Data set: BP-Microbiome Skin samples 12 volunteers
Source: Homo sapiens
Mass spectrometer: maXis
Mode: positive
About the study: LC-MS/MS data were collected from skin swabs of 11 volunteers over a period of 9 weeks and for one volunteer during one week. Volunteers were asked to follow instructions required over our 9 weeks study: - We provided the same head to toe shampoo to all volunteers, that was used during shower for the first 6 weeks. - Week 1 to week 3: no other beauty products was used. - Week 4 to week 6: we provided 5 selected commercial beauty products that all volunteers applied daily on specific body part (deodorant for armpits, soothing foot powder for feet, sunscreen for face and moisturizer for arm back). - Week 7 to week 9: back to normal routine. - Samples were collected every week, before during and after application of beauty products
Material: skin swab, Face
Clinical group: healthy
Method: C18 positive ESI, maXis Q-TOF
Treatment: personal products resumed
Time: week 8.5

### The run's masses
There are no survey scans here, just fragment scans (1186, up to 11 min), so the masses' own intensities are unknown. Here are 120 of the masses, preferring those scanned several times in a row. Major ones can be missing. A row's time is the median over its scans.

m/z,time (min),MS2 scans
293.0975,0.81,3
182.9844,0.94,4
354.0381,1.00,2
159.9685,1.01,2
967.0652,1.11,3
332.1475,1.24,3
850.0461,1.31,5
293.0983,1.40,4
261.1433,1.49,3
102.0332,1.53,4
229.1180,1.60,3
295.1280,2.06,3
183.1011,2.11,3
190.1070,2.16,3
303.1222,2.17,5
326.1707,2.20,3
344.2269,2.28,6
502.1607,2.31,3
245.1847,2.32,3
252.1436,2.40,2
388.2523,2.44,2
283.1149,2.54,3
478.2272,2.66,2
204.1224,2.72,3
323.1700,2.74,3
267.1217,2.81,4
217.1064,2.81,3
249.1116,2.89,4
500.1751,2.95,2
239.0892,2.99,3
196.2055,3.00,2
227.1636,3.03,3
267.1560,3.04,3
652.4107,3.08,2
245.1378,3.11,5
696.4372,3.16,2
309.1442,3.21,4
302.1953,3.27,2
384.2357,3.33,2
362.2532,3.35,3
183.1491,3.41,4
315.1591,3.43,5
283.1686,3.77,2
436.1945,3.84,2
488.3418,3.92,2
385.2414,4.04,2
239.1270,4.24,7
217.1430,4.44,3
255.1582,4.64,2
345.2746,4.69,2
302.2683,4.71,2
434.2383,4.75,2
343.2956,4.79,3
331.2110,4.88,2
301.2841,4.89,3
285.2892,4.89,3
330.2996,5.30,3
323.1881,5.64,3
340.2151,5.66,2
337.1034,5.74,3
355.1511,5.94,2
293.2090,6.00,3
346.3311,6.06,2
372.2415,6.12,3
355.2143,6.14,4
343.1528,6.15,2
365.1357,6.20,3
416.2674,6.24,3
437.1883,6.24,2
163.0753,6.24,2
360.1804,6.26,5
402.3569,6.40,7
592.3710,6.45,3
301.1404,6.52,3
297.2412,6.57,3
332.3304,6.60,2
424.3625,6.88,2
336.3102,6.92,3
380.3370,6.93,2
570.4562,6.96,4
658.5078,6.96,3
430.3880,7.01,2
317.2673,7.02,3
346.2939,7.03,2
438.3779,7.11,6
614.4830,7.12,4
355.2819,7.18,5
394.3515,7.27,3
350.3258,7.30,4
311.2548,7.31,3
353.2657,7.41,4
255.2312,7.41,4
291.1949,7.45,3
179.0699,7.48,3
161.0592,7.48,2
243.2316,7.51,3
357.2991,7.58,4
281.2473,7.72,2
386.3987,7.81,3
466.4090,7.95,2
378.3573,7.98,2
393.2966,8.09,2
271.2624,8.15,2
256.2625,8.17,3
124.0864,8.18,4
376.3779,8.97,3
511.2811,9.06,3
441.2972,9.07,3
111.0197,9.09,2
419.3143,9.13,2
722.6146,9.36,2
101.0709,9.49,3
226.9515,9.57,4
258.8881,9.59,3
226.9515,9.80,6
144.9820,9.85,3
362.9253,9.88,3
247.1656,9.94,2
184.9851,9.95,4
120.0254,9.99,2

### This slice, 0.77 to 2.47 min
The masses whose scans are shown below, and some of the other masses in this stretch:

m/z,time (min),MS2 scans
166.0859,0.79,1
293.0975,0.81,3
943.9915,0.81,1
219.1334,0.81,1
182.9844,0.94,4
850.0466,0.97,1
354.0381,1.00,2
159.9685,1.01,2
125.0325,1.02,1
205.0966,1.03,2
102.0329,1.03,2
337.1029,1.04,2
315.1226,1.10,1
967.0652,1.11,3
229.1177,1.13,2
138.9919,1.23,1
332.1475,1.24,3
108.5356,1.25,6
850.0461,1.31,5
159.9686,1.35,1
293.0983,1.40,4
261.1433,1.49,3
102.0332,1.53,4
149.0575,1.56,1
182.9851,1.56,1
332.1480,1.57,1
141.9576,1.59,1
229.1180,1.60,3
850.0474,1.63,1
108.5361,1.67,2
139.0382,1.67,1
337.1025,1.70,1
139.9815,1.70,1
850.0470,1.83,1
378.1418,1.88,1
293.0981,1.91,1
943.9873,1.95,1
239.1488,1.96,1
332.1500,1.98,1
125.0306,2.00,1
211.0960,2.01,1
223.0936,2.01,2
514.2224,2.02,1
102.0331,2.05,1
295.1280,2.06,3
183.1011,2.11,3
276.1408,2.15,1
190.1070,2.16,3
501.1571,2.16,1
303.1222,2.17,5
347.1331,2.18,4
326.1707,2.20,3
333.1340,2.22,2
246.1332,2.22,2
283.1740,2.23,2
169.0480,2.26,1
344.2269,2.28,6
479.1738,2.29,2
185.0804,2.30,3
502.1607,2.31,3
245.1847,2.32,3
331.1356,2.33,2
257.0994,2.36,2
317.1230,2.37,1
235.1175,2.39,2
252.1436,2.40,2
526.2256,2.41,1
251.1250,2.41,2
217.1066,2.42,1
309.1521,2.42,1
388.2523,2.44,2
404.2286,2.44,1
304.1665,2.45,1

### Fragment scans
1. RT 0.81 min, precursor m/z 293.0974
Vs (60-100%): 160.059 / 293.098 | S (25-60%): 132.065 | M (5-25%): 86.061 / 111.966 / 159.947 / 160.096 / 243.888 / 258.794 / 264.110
[M+H]+ of C10H16N2O8; best candidate, uncertain: EDTA, O=C(O)CN(CCN(CC(=O)O)CC(=O)O)CC(=O)O. Confidence 0.70. Likely class: Carboxylic acids and derivatives.
Chance of each structure for C10H16N2O8 [M+H]+:
  EDTA, O=C(O)CN(CCN(CC(=O)O)CC(=O)O)CC(=O)O 0.70
  C=COON(CCN(CC(=O)O)CC(=O)O)OOC=C 0.04
  other 0.26
Assigned peaks:
  86.061 = C4H8NO+
  132.065 = C5H10NO3+
  160.059 = C6H10NO4+
  160.096 = C7H14NO3+
  293.098 = C10H17N2O8+ precursor

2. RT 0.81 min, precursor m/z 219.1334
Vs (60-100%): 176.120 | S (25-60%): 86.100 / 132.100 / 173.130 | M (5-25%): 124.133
Ion formula C9H19N2O4+; adduct and structure open. Some main peaks are unassigned, so the spectrum may be mixed.

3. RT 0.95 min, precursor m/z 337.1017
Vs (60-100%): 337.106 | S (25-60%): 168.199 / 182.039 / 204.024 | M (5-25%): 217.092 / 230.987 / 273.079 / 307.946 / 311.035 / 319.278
Best ion formula, uncertain: C18H18NaO5+. Another ion of the same compound would help confirm this. Some main peaks are unassigned, so the spectrum may be mixed.

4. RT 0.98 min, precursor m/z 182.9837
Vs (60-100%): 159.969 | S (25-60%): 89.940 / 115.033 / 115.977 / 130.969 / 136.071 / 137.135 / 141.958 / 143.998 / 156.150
Reads as inorganic or metal-containing ion. A better scan would help confirm this. Confidence 0.73.

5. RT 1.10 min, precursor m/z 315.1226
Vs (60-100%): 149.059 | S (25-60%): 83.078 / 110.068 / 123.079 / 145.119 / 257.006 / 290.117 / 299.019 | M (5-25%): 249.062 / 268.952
Best ion formula, uncertain: C16H20NaO5+. A better scan would help confirm this.

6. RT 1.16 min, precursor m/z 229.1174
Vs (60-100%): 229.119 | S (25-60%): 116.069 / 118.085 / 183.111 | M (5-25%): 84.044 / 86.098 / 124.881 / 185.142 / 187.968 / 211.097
[M+H]+ of C10H16N2O4; a weak lead is Pyroglutamylvaline, CC(C)C(NC(=O)C1CCC(=O)N1)C(=O)O or something close to it.

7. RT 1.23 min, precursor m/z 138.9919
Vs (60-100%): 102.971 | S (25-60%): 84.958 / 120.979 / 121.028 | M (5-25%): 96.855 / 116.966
Reads as inorganic or metal-containing ion. Confidence 0.80.

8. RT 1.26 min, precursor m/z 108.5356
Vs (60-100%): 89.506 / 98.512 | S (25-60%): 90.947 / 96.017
Reads as inorganic or metal-containing ion. A better scan would help confirm this. Confidence 0.73.

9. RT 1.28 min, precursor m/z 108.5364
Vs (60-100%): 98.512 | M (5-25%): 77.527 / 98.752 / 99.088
Reads as inorganic or metal-containing ion. A better scan would help confirm this. Confidence 0.58.

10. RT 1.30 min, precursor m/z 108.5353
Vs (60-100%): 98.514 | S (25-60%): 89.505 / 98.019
Reads as inorganic or metal-containing ion. A better scan would help confirm this. Confidence 0.61.

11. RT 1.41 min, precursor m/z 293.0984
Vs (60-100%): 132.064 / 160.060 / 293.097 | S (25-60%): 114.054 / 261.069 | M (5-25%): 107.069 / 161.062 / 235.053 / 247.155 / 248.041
[M+H]+ of C10H16N2O8, probably EDTA, O=C(O)CN(CCN(CC(=O)O)CC(=O)O)CC(=O)O.

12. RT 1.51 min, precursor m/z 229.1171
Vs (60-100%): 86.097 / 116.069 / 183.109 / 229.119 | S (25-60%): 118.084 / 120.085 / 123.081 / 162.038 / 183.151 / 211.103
Ion formula C10H17N2O4+; adduct and structure open. A better scan would help confirm this.

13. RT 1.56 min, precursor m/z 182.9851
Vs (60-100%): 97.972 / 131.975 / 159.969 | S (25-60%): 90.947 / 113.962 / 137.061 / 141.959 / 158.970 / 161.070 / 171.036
Reads as inorganic or metal-containing ion. A better scan would help confirm this. Confidence 0.78.

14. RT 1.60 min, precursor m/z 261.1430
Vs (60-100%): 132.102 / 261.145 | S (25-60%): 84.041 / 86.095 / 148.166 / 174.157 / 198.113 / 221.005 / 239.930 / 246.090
[M+H]+ of C11H20N2O5; a weak lead is gamma-Glutamylleucine, CC(C)CC(NC(=O)CCC(N)C(=O)O)C(=O)O or something close to it.

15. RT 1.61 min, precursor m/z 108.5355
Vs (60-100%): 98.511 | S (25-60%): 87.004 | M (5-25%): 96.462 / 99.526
Reads as inorganic or metal-containing ion. A better scan would help confirm this. Confidence 0.74.

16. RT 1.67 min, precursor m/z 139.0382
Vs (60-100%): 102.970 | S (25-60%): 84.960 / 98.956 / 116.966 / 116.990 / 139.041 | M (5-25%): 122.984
Best ion formula, uncertain: C7H7O3+. A better scan would help confirm this. Some main peaks are unassigned, so the spectrum may be mixed.

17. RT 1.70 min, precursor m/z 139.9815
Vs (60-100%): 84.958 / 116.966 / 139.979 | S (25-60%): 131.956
Reads as inorganic or metal-containing ion. A better scan would help confirm this. Confidence 0.77.

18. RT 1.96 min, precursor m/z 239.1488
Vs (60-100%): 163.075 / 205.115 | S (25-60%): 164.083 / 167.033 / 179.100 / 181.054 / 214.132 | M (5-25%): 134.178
Best ion formula, uncertain: C10H23O6+. A better scan would help confirm this. Some main peaks are unassigned, so the spectrum may be mixed.

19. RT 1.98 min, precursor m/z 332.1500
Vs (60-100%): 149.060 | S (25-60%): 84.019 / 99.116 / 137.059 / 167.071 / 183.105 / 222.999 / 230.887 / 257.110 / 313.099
Best ion formula, uncertain: C18H22NO5+. Some main peaks are unassigned, so the spectrum may be mixed.

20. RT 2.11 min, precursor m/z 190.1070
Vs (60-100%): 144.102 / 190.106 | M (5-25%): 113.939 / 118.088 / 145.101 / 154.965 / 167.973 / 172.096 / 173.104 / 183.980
Ion formula C8H16NO4+; adduct and structure open. Confidence 0.91.
Assigned peaks:
  144.102 = C7H14NO2+ loss of CH2O2
  172.096 = C8H14NO3+ loss of H2O
  190.106 = C8H16NO4+ precursor

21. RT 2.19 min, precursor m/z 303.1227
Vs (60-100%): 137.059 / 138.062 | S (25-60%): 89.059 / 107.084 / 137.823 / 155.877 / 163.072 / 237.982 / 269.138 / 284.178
Best ion formula, uncertain: C17H19O5+. Some main peaks are unassigned, so the spectrum may be mixed.

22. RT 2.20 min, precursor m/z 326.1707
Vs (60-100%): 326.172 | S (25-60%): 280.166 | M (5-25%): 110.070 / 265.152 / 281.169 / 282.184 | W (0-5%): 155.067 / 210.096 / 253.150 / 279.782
Ion C15H24N3O5+, likely [M+H]+ of C15H23N3O5; structure open. Confidence 0.76. Likely class: Carboxylic acids and derivatives. A better scan would help confirm this.
Chance of each structure for C15H23N3O5 [M+H]+:
  O=C(O)CCCCCCCC(=O)NC(Cc1cnc[nH]1)C(=O)O (in silico) 0.14
  other 0.86
Assigned peaks:
  110.070 = C5H8N3+
  155.067 = C3H11N2O5+
  280.166 = C14H22N3O3+ loss of CH2O2
  326.172 = C15H24N3O5+ precursor

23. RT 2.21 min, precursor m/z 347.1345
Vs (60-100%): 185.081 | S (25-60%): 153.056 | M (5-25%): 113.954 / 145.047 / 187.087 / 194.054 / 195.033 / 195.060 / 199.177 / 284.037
Ion C15H23O9+, likely [M+H]+ of C15H22O9; structure open. Some main peaks are unassigned, so the spectrum may be mixed.

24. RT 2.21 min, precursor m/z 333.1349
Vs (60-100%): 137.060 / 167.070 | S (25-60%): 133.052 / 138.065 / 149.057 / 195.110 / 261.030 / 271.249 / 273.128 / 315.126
Best ion formula, uncertain: C18H21O6+. A better scan would help confirm this. Some main peaks are unassigned, so the spectrum may be mixed.

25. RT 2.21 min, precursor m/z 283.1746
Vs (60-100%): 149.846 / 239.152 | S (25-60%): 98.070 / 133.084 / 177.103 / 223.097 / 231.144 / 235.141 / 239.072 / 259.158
Best ion formula, uncertain: C12H27O7+. A better scan would help confirm this. Some main peaks are unassigned, so the spectrum may be mixed.

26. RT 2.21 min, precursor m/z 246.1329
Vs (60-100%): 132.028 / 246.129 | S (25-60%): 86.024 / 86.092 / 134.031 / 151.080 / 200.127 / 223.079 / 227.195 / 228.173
Precursor loses CH2O2 to 200.127. Fragments with one fitting formula: 86.024 C3H4NO2+.

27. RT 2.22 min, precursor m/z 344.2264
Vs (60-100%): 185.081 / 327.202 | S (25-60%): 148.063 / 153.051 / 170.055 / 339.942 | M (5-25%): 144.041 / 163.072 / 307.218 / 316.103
Ion formula C14H34NO8+; adduct and structure open. A better scan would help confirm this. Some main peaks are unassigned, so the spectrum may be mixed.

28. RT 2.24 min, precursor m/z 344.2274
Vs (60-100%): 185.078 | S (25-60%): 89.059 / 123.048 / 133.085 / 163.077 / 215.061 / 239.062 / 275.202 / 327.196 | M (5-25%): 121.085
Ion formula C14H34NO8+; adduct and structure open. A better scan would help confirm this. Some main peaks are unassigned, so the spectrum may be mixed.

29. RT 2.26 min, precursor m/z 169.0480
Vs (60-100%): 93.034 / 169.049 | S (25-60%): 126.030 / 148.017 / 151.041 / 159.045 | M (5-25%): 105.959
Ion formula C8H9O4+; adduct and structure open. A better scan would help confirm this.

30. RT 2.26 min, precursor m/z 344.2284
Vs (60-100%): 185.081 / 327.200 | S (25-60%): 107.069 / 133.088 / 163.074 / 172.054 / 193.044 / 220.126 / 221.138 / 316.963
Ion formula C14H34NO8+; adduct and structure open. A better scan would help confirm this. Some main peaks are unassigned, so the spectrum may be mixed.

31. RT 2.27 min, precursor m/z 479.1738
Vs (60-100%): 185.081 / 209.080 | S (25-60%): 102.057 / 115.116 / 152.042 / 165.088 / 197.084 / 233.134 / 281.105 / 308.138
Ion formula C20H31O13+; adduct and structure open. A better scan would help confirm this. Some main peaks are unassigned, so the spectrum may be mixed.

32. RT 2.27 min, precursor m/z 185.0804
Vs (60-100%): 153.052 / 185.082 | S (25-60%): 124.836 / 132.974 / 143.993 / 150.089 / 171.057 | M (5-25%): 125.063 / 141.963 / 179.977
Ion formula C9H13O4+; adduct and structure open. A better scan would help confirm this. Some main peaks are unassigned, so the spectrum may be mixed.

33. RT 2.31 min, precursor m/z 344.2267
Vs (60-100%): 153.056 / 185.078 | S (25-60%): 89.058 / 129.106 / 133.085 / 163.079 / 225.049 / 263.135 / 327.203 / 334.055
Ion formula C14H34NO8+; adduct and structure open. A better scan would help confirm this. Some main peaks are unassigned, so the spectrum may be mixed.

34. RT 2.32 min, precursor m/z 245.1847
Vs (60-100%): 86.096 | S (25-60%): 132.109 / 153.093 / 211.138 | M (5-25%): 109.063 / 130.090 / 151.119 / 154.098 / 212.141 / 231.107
Best ion formula, uncertain: C12H25N2O3+. A better scan would help confirm this. Some main peaks are unassigned, so the spectrum may be mixed.

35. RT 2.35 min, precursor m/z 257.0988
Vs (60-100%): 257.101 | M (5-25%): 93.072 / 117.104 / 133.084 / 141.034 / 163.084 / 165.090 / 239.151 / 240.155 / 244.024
Ion formula C10H18NaO6+; adduct and structure open. Another ion of the same compound would help confirm this.

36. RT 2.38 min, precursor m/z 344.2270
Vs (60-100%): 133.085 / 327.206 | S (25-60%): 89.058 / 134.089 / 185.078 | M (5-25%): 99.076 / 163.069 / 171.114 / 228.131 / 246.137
Ion formula C14H34NO8+; adduct and structure open. A better scan would help confirm this. Some main peaks are unassigned, so the spectrum may be mixed.

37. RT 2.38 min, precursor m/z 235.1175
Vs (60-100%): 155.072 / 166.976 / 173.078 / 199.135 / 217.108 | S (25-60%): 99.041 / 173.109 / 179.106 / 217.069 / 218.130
Ion formula C10H19O6+; adduct and structure open. A better scan would help confirm this. Some main peaks are unassigned, so the spectrum may be mixed.

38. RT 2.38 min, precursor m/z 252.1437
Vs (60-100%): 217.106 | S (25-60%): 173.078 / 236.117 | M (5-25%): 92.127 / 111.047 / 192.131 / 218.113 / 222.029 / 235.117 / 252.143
Ion formula C10H22NO6+; adduct and structure open. Another ion of the same compound would help confirm this.

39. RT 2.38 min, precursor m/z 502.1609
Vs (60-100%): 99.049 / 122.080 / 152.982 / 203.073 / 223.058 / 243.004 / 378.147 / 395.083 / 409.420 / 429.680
Fragments with one fitting formula: 122.080 C4H12NO3+.

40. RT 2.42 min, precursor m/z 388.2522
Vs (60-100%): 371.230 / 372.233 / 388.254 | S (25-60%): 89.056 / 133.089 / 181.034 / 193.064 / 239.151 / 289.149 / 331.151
Best ion formula, uncertain: C16H38NO9+. A better scan would help confirm this. Some main peaks are unassigned, so the spectrum may be mixed.

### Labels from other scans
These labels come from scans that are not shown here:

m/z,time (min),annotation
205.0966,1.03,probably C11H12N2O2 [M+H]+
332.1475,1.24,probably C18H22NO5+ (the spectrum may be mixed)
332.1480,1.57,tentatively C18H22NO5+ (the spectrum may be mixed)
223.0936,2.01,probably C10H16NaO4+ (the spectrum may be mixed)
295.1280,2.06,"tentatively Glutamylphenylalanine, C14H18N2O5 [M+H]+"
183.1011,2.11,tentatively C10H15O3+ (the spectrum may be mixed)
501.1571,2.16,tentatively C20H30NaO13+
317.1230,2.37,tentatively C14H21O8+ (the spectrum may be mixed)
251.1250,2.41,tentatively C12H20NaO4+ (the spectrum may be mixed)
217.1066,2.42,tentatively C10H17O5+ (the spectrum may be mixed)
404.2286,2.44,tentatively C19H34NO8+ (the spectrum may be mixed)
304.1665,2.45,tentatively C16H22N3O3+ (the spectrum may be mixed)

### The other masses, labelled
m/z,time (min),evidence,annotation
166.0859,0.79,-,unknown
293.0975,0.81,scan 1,"tentatively EDTA, C10H16N2O8 [M+H]+, usually a lab contaminant"
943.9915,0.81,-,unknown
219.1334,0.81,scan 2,probably C9H19N2O4+ (the spectrum may be mixed)
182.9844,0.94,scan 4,probably an inorganic or metal-containing ion
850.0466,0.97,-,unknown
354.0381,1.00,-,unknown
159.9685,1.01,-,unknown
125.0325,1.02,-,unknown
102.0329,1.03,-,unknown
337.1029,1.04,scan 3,tentatively C18H18NaO5+ (the spectrum may be mixed)
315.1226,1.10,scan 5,tentatively C16H20NaO5+
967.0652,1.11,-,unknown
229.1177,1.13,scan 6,"tentatively Pyroglutamylvaline or an isomer, C10H16N2O4 [M+H]+"
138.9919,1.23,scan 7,probably an inorganic or metal-containing ion
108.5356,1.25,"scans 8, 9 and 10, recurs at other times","probably an inorganic or metal-containing ion (perhaps background, or a peak's tail)"
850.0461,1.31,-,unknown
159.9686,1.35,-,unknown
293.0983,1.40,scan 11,"likely EDTA, C10H16N2O8 [M+H]+, usually a lab contaminant"
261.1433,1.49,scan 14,"tentatively gamma-Glutamylleucine or an isomer, C11H20N2O5 [M+H]+"
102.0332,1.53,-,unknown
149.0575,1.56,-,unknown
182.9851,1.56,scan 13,probably an inorganic or metal-containing ion
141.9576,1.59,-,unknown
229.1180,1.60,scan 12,probably C10H17N2O4+
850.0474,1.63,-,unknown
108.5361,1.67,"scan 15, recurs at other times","probably an inorganic or metal-containing ion (perhaps background, or a peak's tail)"
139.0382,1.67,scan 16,tentatively C7H7O3+ (the spectrum may be mixed)
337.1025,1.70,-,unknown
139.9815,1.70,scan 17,probably an inorganic or metal-containing ion
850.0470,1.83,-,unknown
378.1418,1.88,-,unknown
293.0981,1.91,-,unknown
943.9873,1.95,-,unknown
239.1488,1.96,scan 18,tentatively C10H23O6+ (the spectrum may be mixed)
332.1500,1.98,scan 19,tentatively C18H22NO5+ (the spectrum may be mixed)
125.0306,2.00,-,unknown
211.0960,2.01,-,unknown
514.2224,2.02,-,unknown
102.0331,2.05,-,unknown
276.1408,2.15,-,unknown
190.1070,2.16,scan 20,C8H16NO4+
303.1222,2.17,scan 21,tentatively C17H19O5+ (the spectrum may be mixed)
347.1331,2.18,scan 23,probably C15H22O9 [M+H]+ (the spectrum may be mixed)
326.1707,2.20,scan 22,probably C15H23N3O5 [M+H]+
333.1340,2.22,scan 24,tentatively C18H21O6+ (the spectrum may be mixed)
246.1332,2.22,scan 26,unknown
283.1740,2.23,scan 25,tentatively C12H27O7+ (the spectrum may be mixed)
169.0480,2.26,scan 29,probably C8H9O4+
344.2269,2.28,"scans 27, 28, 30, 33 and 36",probably C14H34NO8+ (the spectrum may be mixed)
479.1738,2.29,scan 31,probably C20H31O13+ (the spectrum may be mixed)
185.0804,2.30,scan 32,probably C9H13O4+ (the spectrum may be mixed)
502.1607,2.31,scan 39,unknown
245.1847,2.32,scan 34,tentatively C12H25N2O3+ (the spectrum may be mixed)
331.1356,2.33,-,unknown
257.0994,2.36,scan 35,probably C10H18NaO6+
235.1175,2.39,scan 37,probably C10H19O6+ (the spectrum may be mixed)
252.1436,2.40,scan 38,probably C10H22NO6+
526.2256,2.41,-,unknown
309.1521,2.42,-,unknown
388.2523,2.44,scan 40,tentatively C16H38NO9+ (the spectrum may be mixed)